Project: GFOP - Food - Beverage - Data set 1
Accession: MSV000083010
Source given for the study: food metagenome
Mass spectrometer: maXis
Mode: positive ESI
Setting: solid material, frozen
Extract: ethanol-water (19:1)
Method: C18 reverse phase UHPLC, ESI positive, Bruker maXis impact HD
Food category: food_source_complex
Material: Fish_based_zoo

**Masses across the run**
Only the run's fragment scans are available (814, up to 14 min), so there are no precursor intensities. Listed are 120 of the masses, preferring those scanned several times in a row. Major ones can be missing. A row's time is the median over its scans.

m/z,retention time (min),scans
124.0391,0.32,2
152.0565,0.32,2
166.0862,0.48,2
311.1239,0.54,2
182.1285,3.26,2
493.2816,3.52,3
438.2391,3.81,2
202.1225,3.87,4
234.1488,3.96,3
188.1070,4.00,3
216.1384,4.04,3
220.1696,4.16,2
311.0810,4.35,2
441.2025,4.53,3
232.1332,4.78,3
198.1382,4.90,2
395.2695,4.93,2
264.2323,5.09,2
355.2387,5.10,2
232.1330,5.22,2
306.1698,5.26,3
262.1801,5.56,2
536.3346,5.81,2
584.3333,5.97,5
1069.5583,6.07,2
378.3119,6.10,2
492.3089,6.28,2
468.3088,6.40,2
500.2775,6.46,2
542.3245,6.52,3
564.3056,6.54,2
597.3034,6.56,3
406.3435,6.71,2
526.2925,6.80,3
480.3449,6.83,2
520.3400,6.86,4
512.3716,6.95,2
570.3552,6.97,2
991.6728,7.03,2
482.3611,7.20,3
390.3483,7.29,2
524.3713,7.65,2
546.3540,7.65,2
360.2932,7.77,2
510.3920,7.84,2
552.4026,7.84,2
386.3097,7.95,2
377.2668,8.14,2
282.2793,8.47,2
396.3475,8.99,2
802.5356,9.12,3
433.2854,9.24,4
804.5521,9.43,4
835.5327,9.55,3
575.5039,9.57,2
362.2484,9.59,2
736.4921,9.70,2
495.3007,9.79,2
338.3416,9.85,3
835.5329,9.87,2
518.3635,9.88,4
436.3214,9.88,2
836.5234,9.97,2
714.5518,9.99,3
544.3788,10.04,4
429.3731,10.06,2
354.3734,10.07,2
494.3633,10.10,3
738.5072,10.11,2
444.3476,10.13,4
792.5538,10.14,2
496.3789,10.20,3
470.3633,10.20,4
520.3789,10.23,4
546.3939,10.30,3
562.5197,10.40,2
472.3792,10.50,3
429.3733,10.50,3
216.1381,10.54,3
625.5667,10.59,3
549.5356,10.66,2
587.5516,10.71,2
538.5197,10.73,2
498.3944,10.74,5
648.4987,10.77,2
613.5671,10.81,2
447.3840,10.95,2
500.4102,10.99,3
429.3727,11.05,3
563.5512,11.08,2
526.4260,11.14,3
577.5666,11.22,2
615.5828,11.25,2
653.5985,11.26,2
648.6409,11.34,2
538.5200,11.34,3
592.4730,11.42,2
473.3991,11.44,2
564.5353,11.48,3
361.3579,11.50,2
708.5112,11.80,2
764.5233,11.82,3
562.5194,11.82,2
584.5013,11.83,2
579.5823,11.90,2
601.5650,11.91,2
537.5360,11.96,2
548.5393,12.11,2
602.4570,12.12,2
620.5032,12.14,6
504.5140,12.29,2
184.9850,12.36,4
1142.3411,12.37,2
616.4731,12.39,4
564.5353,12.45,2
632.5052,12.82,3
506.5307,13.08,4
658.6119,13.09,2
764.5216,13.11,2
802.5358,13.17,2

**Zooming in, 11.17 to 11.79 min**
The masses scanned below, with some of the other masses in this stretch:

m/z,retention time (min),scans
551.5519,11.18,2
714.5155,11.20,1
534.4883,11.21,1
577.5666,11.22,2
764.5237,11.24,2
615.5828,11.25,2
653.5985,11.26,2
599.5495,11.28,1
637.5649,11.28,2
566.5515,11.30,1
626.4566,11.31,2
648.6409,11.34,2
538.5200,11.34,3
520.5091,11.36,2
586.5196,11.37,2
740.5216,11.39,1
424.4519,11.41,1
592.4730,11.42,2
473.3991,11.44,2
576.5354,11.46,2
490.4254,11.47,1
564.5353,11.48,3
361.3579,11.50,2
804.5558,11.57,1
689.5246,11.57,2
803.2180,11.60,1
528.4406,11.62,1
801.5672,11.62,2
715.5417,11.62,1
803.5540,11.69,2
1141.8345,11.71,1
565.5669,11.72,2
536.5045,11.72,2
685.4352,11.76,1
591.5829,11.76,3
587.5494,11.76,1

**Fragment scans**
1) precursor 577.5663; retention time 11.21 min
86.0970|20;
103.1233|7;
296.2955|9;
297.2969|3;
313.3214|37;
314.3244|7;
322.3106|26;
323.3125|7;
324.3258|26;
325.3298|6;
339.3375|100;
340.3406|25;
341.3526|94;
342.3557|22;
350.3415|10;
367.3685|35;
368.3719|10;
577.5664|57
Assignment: C37H73N2O2+; most likely C37H72N2O2 as [M+H]+. No structure assigned.
Structure candidates for C37H72N2O2 [M+H]+, most likely first:
- CCCCCCC=CCCCCCCCC(=O)NCCCCCNC(=O)CCCCCCCCCCCCCCC (in silico): 0.21
- other: 0.79
Fragment ions:
- 86.0970 = C5H12N+
- 103.1233 = C5H15N2+
- 296.2955 = C19H38NO+
- 313.3214 = C19H41N2O+
- 322.3106 = C21H40NO+
- 324.3258 = C21H42NO+
- 339.3375 = C21H43N2O+
- 341.3526 = C21H45N2O+
- 350.3415 = C23H44NO+
- 367.3685 = C23H47N2O+
- 577.5664 = C37H73N2O2+ (precursor)

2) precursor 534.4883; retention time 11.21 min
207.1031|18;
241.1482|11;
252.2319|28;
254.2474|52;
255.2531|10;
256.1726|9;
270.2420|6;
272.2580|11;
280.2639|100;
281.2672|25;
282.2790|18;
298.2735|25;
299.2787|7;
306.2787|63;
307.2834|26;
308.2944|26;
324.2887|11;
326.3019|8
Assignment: Ion formula probably C34H64NO3+.
Fragment ions:
- 252.2319 = C16H30NO+
- 254.2474 = C16H32NO+
- 270.2420 = C16H32NO2+
- 272.2580 = C16H34NO2+
- 280.2639 = C18H34NO+
- 282.2790 = C18H36NO+
- 298.2735 = C18H36NO2+
- 306.2787 = C20H36NO+
- 308.2944 = C20H38NO+
- 324.2887 = C20H38NO2+

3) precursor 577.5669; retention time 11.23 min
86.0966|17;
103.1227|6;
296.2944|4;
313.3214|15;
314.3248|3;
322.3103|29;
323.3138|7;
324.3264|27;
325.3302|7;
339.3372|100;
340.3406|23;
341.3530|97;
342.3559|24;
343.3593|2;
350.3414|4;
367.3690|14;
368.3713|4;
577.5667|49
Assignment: C37H73N2O2+; most likely C37H72N2O2 as [M+H]+. No structure assigned.
Structure candidates for C37H72N2O2 [M+H]+, most likely first:
- CCCCCCC=CCCCCCCCC(=O)NCCCCCNC(=O)CCCCCCCCCCCCCCC (in silico): 0.21
- other: 0.79
Fragment ions:
- 86.0966 = C5H12N+
- 103.1227 = C5H15N2+
- 296.2944 = C19H38NO+
- 313.3214 = C19H41N2O+
- 322.3103 = C21H40NO+
- 324.3264 = C21H42NO+
- 339.3372 = C21H43N2O+
- 341.3530 = C21H45N2O+
- 367.3690 = C23H47N2O+
- 577.5667 = C37H73N2O2+ (precursor)

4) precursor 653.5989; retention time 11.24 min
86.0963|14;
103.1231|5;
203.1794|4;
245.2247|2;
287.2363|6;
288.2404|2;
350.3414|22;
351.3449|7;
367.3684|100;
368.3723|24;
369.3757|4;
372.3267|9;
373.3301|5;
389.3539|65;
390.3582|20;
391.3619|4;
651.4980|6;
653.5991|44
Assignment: Candidate ion formulas, none certain: C43H77N2O2+, score 0.91. Top candidate: [M+H]+ of C43H76N2O2. Assuming C43H77N2O2+: fragment formulas: 389.3539 C25H45N2O+, 372.3267 C25H42NO+, 367.3684 C23H47N2O+, 350.3414 C23H44NO+, 287.2363 C20H31O+, 203.1794 C15H23+, 103.1231 C5H15N2+, 86.0963 C5H12N+.

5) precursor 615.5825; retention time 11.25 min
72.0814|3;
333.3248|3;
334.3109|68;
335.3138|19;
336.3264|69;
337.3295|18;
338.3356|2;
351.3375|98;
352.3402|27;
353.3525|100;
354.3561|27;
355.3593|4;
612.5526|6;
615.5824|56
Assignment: C40H75N2O2+; most likely C40H74N2O2 as [M+H]+. No structure assigned. Likely class: Fatty Acyls.
Structure candidates for C40H74N2O2 [M+H]+, most likely first:
- CCCCCC=CCC=CCCCCCCCC(=O)NCCCCNC(=O)CCCCCCCC=CCCCCCCCC (in silico): 0.18
- CCCCCC=CCC=CCCCCCCCC(=O)NCC(C)CNC(=O)CCCCCCCC=CCCCCCCCC (in silico): 0.05
- other: 0.77
Fragment ions:
- 334.3109 = C22H40NO+
- 336.3264 = C22H42NO+
- 351.3375 = C22H43N2O+
- 353.3525 = C22H45N2O+
- 615.5824 = C40H75N2O2+ (precursor)

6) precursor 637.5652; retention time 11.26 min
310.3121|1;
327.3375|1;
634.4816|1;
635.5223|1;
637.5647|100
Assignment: Comes out with scan 5, and together they fit one molecule, C40H74N2O2, as [M+H]+ there and [M+Na]+ here. That would make the ion C40H74N2NaO2+.

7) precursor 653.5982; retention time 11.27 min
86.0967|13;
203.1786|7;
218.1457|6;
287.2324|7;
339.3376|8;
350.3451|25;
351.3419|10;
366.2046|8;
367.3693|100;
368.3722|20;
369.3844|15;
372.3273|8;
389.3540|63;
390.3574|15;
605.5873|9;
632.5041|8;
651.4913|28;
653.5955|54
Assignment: Candidate ion formulas, none certain: C43H77N2O2+, score 0.60. Assuming C43H77N2O2+: fragment formulas: 389.3540 C25H45N2O+, 372.3273 C25H42NO+, 369.3844 C23H49N2O+, 367.3693 C23H47N2O+, 339.3376 C21H43N2O+, 203.1786 C15H23+, 86.0967 C5H12N+.

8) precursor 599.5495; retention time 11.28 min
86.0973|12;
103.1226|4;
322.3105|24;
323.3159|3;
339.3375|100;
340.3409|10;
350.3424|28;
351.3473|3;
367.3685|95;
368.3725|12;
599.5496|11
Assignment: Comes out with scan 1, and together they fit one molecule, C37H72N2O2, as [M+H]+ there and [M+Na]+ here. That would make the ion C37H72N2NaO2+.
Fragment ions:
- 86.0973 = C5H12N+
- 103.1226 = C5H15N2+
- 322.3105 = C21H40NO+
- 339.3375 = C21H43N2O+
- 350.3424 = C23H44NO+
- 367.3685 = C23H47N2O+
- 599.5496 = C37H72N2NaO2+ (precursor)

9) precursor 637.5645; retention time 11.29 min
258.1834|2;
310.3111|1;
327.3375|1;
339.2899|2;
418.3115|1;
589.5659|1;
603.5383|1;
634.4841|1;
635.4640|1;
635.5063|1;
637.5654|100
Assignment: Comes out with scan 5, and the two masses fit one molecule, C40H74N2O2, as [M+H]+ there and [M+Na]+ here. So this ion is probably C40H74N2NaO2+.
Fragment ions:
- 258.1834 = C15H25NNaO+
- 310.3111 = C20H40NO+
- 327.3375 = C20H43N2O+
- 339.2899 = C22H38NNa+•
- 637.5654 = C40H74N2NaO2+ (precursor)

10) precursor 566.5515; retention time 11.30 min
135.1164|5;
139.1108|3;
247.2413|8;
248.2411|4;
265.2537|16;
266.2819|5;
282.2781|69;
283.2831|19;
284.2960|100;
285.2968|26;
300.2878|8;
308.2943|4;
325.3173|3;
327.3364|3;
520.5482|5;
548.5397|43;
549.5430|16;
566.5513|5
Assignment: Composition C36H72NO3+; not identified further.

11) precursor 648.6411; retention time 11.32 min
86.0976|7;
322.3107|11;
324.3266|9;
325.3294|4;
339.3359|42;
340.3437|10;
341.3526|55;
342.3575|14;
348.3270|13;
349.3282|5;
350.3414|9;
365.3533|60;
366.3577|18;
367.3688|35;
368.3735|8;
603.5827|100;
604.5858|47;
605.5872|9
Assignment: Mass differences fit C2H7N to 603.5827. Candidate ion formulas, none certain: C41H82N3O2+, score 0.14.

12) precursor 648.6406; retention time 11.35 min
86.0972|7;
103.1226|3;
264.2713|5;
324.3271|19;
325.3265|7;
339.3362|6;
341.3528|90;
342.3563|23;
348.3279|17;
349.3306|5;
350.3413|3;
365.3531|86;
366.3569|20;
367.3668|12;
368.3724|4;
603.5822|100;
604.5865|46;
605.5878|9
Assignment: Mass differences fit C2H7N to 603.5822. Candidate ion formulas, none certain: C41H82N3O2+, score 0.38.

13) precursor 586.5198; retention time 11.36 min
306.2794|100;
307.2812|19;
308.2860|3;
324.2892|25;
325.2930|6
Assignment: C38H68NO3+; most likely C38H67NO3 as [M+H]+. No structure assigned. Likely class: Fatty Acyls.
Structure candidates for C38H67NO3 [M+H]+, most likely first:
- CCCCCC=CCC=CCCCCCCCC(=O)NCCOC(=O)CCCCCCCC=CCC=CCCCCC (in silico): 0.18
- CCCCCC=CCC=CCCCCCCCC(=O)N(CCO)C(=O)CCCCCCCC=CCC=CCCCCC: 0.04
- other: 0.78
Fragment ions:
- 306.2794 = C20H36NO+
- 324.2892 = C20H38NO2+

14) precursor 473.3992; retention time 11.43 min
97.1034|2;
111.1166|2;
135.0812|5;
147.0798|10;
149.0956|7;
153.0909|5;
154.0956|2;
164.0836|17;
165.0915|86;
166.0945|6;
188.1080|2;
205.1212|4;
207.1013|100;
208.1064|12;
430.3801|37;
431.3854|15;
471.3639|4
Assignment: [M+H]+ of C31H52O3. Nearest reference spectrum alpha-TOCHOPHERYL ACETATE, CC(=O)Oc1c(C)c(C)c2c(c1C)CCC(C)(CCCC(C)CCCC(C)CCCC(C)C)O2; the fit is partial, so an isomer is as likely. Chain, branch and double-bond positions are not determined. (Lipids and lipid-like molecules / Prenol lipids).
Fragment ions:
- 111.1166 = C8H15+
- 135.0812 = C9H11O+
- 147.0798 = C10H11O+
- 149.0956 = C10H13O+
- 153.0909 = C9H13O2+
- 165.0915 = C10H13O2+
- 207.1013 = C12H15O3+

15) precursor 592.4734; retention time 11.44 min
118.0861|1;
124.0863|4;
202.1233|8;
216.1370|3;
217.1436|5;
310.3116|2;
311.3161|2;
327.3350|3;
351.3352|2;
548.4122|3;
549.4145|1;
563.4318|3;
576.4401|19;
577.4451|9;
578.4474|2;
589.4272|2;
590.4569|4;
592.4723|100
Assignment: Fragments with one fitting formula: 124.0863 C6H10N3+, 118.0861 C5H12NO2+.

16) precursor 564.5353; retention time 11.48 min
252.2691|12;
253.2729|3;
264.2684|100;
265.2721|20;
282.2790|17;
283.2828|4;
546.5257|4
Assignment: Lipid: Cer 18:1;O2/18:1 (C36H69NO3, [M+H]+). Double-bond positions are not determined.
Fragment ions:
- 252.2691 = C17H34N+
- 264.2684 = C18H34N+
- 282.2790 = C18H36NO+
- 546.5257 = C36H68NO2+ (H2O lost)

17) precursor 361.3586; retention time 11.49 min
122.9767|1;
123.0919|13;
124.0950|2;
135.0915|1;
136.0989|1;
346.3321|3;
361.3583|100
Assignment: C24H45N2+; most likely C24H45N2 as [M]+. No structure assigned.
Structure candidates for C24H45N2 [M]+, most likely first:
- CCCCCCCCCCCCCCCCC[n+]1ccc(N(C)C)cc1 (in silico): 0.20
- other: 0.80
Fragment ions:
- 123.0919 = C7H11N2+
- 135.0915 = C8H11N2+
- 136.0989 = C8H12N2+•
- 361.3583 = C24H45N2+ (precursor)

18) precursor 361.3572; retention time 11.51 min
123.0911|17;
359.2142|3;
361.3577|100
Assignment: C24H45N2+; most likely C24H45N2 as [M]+. No structure assigned.
Structure candidates for C24H45N2 [M]+, most likely first:
- CCCCCCCCCCCCCCCCC[n+]1ccc(N(C)C)cc1 (in silico): 0.19
- CC(C)CCCC(C)CCCC(C)CCCC[n+]1ccc(N(C)C)cc1: 0.04
- other: 0.77
Fragment ions:
- 123.0911 = C7H11N2+
- 361.3577 = C24H45N2+ (precursor)

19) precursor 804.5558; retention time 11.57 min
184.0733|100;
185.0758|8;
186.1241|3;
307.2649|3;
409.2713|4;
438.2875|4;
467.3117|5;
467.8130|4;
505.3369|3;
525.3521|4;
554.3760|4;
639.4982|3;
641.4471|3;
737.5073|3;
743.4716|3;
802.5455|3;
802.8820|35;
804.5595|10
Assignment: C46H79NO8P+; most likely C46H78NO8P as [M+H]+. No structure assigned. Likely class: Glycerophospholipids.
Fragment ions:
- 184.0733 = C5H15NO4P+
- 467.3117 = C23H48O7P+
- 804.5595 = C46H79NO8P+ (precursor)

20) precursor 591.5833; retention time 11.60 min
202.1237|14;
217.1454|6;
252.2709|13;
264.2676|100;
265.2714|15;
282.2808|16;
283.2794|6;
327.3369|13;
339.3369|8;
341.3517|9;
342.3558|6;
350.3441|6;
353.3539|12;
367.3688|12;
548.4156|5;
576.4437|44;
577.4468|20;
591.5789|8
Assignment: Ion formula probably C38H75N2O2+.
Structure candidates for C38H74N2O2 [M+H]+, most likely first:
- CCCCCCCCCCCCCC=CC(O)C(CN1CCCC1)NC(=O)CCCCCCCCCCCCCCC: 0.37
- other: 0.63
Fragment ions:
- 264.2676 = C18H34N+
- 327.3369 = C20H43N2O+
- 339.3369 = C21H43N2O+
- 341.3517 = C21H45N2O+
- 353.3539 = C22H45N2O+
- 367.3688 = C23H47N2O+
- 591.5789 = C38H75N2O2+ (precursor)

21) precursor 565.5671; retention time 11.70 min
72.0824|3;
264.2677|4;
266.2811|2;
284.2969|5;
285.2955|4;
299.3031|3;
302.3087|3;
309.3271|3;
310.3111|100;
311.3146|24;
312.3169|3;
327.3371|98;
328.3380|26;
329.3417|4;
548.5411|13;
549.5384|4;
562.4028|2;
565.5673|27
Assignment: [M+H]+ of C36H72N2O2; a weak lead is N-[4-(hexadecanoylamino)butyl]hexadecanamide, CCCCCCCCCCCCCCCC(=O)NCCCCNC(=O)CCCCCCCCCCCCCCC or something close to it. Likely class: Fatty Acyls.
Fragment ions:
- 310.3111 = C20H40NO+
- 327.3371 = C20H43N2O+
- 548.5411 = C36H70NO2+ (NH3 lost)
- 565.5673 = C36H73N2O2+ (precursor)

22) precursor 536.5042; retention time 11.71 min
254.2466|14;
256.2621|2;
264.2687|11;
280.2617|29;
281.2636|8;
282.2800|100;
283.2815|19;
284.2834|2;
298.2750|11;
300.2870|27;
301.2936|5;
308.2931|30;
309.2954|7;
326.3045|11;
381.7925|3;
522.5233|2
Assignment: Ion formula probably C34H66NO3+.
Fragment ions:
- 254.2466 = C16H32NO+
- 264.2687 = C18H34N+
- 282.2800 = C18H36NO+
- 298.2750 = C18H36NO2+
- 326.3045 = C20H40NO2+

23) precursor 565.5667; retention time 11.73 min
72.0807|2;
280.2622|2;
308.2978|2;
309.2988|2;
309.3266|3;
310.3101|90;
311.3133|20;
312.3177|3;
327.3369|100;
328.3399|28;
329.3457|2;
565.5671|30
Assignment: [M+H]+ of C36H72N2O2; a weak lead is N-[4-(hexadecanoylamino)butyl]hexadecanamide, CCCCCCCCCCCCCCCC(=O)NCCCCNC(=O)CCCCCCCCCCCCCCC or something close to it. Likely class: Fatty Acyls.
Fragment ions:
- 310.3101 = C20H40NO+
- 327.3369 = C20H43N2O+
- 565.5671 = C36H73N2O2+ (precursor)

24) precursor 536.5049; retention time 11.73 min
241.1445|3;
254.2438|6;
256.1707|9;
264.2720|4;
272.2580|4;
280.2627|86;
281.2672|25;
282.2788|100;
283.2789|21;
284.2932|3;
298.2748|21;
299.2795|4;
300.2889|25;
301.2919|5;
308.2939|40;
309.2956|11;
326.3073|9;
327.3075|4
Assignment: Composition C34H66NO3+; not identified further.
Fragment ions:
- 280.2627 = C18H34NO+
- 282.2788 = C18H36NO+
- 298.2748 = C18H36NO2+
- 300.2889 = C18H38NO2+
- 308.2939 = C20H38NO+

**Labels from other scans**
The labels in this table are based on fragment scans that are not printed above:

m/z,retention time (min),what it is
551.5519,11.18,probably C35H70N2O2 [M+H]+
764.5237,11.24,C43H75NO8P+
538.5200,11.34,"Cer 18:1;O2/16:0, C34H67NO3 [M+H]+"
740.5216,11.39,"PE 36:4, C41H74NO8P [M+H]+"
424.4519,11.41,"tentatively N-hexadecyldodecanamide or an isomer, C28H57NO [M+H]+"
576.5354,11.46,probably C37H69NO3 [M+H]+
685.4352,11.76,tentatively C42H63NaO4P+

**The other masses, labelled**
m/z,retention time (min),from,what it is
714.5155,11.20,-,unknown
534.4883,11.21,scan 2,tentatively C34H64NO3+
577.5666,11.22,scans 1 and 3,probably C37H72N2O2 [M+H]+
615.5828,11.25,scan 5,probably C40H74N2O2 [M+H]+
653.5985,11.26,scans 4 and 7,unknown
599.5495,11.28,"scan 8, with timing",probably [M+Na]+ of the molecule that gives 577.5666 (C37H72N2O2)
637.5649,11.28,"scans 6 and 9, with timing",probably [M+Na]+ of the molecule that gives 615.5828 (C40H74N2O2)
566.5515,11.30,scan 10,probably C36H72NO3+
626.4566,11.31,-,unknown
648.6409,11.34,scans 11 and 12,unknown
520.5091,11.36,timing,probably [M+H-H2O]+ of the molecule that gives 538.5200 (Cer 18:1;O2/16:0)
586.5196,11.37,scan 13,probably C38H67NO3 [M+H]+
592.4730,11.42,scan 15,unknown
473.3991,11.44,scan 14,"tentatively alpha-TOCHOPHERYL ACETATE or an isomer, C31H52O3 [M+H]+"
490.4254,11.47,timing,probably [M+NH4]+ of the molecule that gives 473.3991 (tentatively alpha-TOCHOPHERYL ACETATE or an isomer)
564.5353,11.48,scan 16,"Cer 18:1;O2/18:1, C36H69NO3 [M+H]+"
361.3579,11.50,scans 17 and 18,probably C24H45N2 [M]+
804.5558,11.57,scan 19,probably C46H78NO8P [M+H]+
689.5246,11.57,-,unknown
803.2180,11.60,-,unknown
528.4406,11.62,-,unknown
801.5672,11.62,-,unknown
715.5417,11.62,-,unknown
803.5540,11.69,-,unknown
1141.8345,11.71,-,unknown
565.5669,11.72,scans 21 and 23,"tentatively N-[4-(hexadecanoylamino)butyl]hexadecanamide or an isomer, C36H72N2O2 [M+H]+, usually a lab contaminant"
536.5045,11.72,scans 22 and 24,tentatively C34H66NO3+
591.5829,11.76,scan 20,tentatively C38H75N2O2+
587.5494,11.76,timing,"probably [M+Na]+ of the molecule that gives 565.5669 (tentatively N-[4-(hexadecanoylamino)butyl]hexadecanamide or an isomer), usually a lab contaminant"

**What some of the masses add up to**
- At 11.22 min, 2 masses probably come from one molecule, C37H72N2O2: 577.5666 [M+H]+ and 599.5495 [M+Na]+.
- At 11.25 min, 2 masses probably come from one molecule, C40H74N2O2: 615.5828 [M+H]+ and 637.5649 [M+Na]+.
- At 11.34 min, 2 masses probably come from one molecule, Cer 18:1;O2/16:0 (C34H67NO3): 538.5200 [M+H]+ and 520.5091 [M+H-H2O]+.
- At 11.44 min, 2 masses probably come from one molecule, tentatively alpha-TOCHOPHERYL ACETATE or an isomer (C31H52O3): 473.3991 [M+H]+ and 490.4254 [M+NH4]+.
- At 11.72 min, 2 masses probably come from one molecule, tentatively N-[4-(hexadecanoylamino)butyl]hexadecanamide or an isomer (C36H72N2O2), usually a lab contaminant: 565.5669 [M+H]+ and 587.5494 [M+Na]+.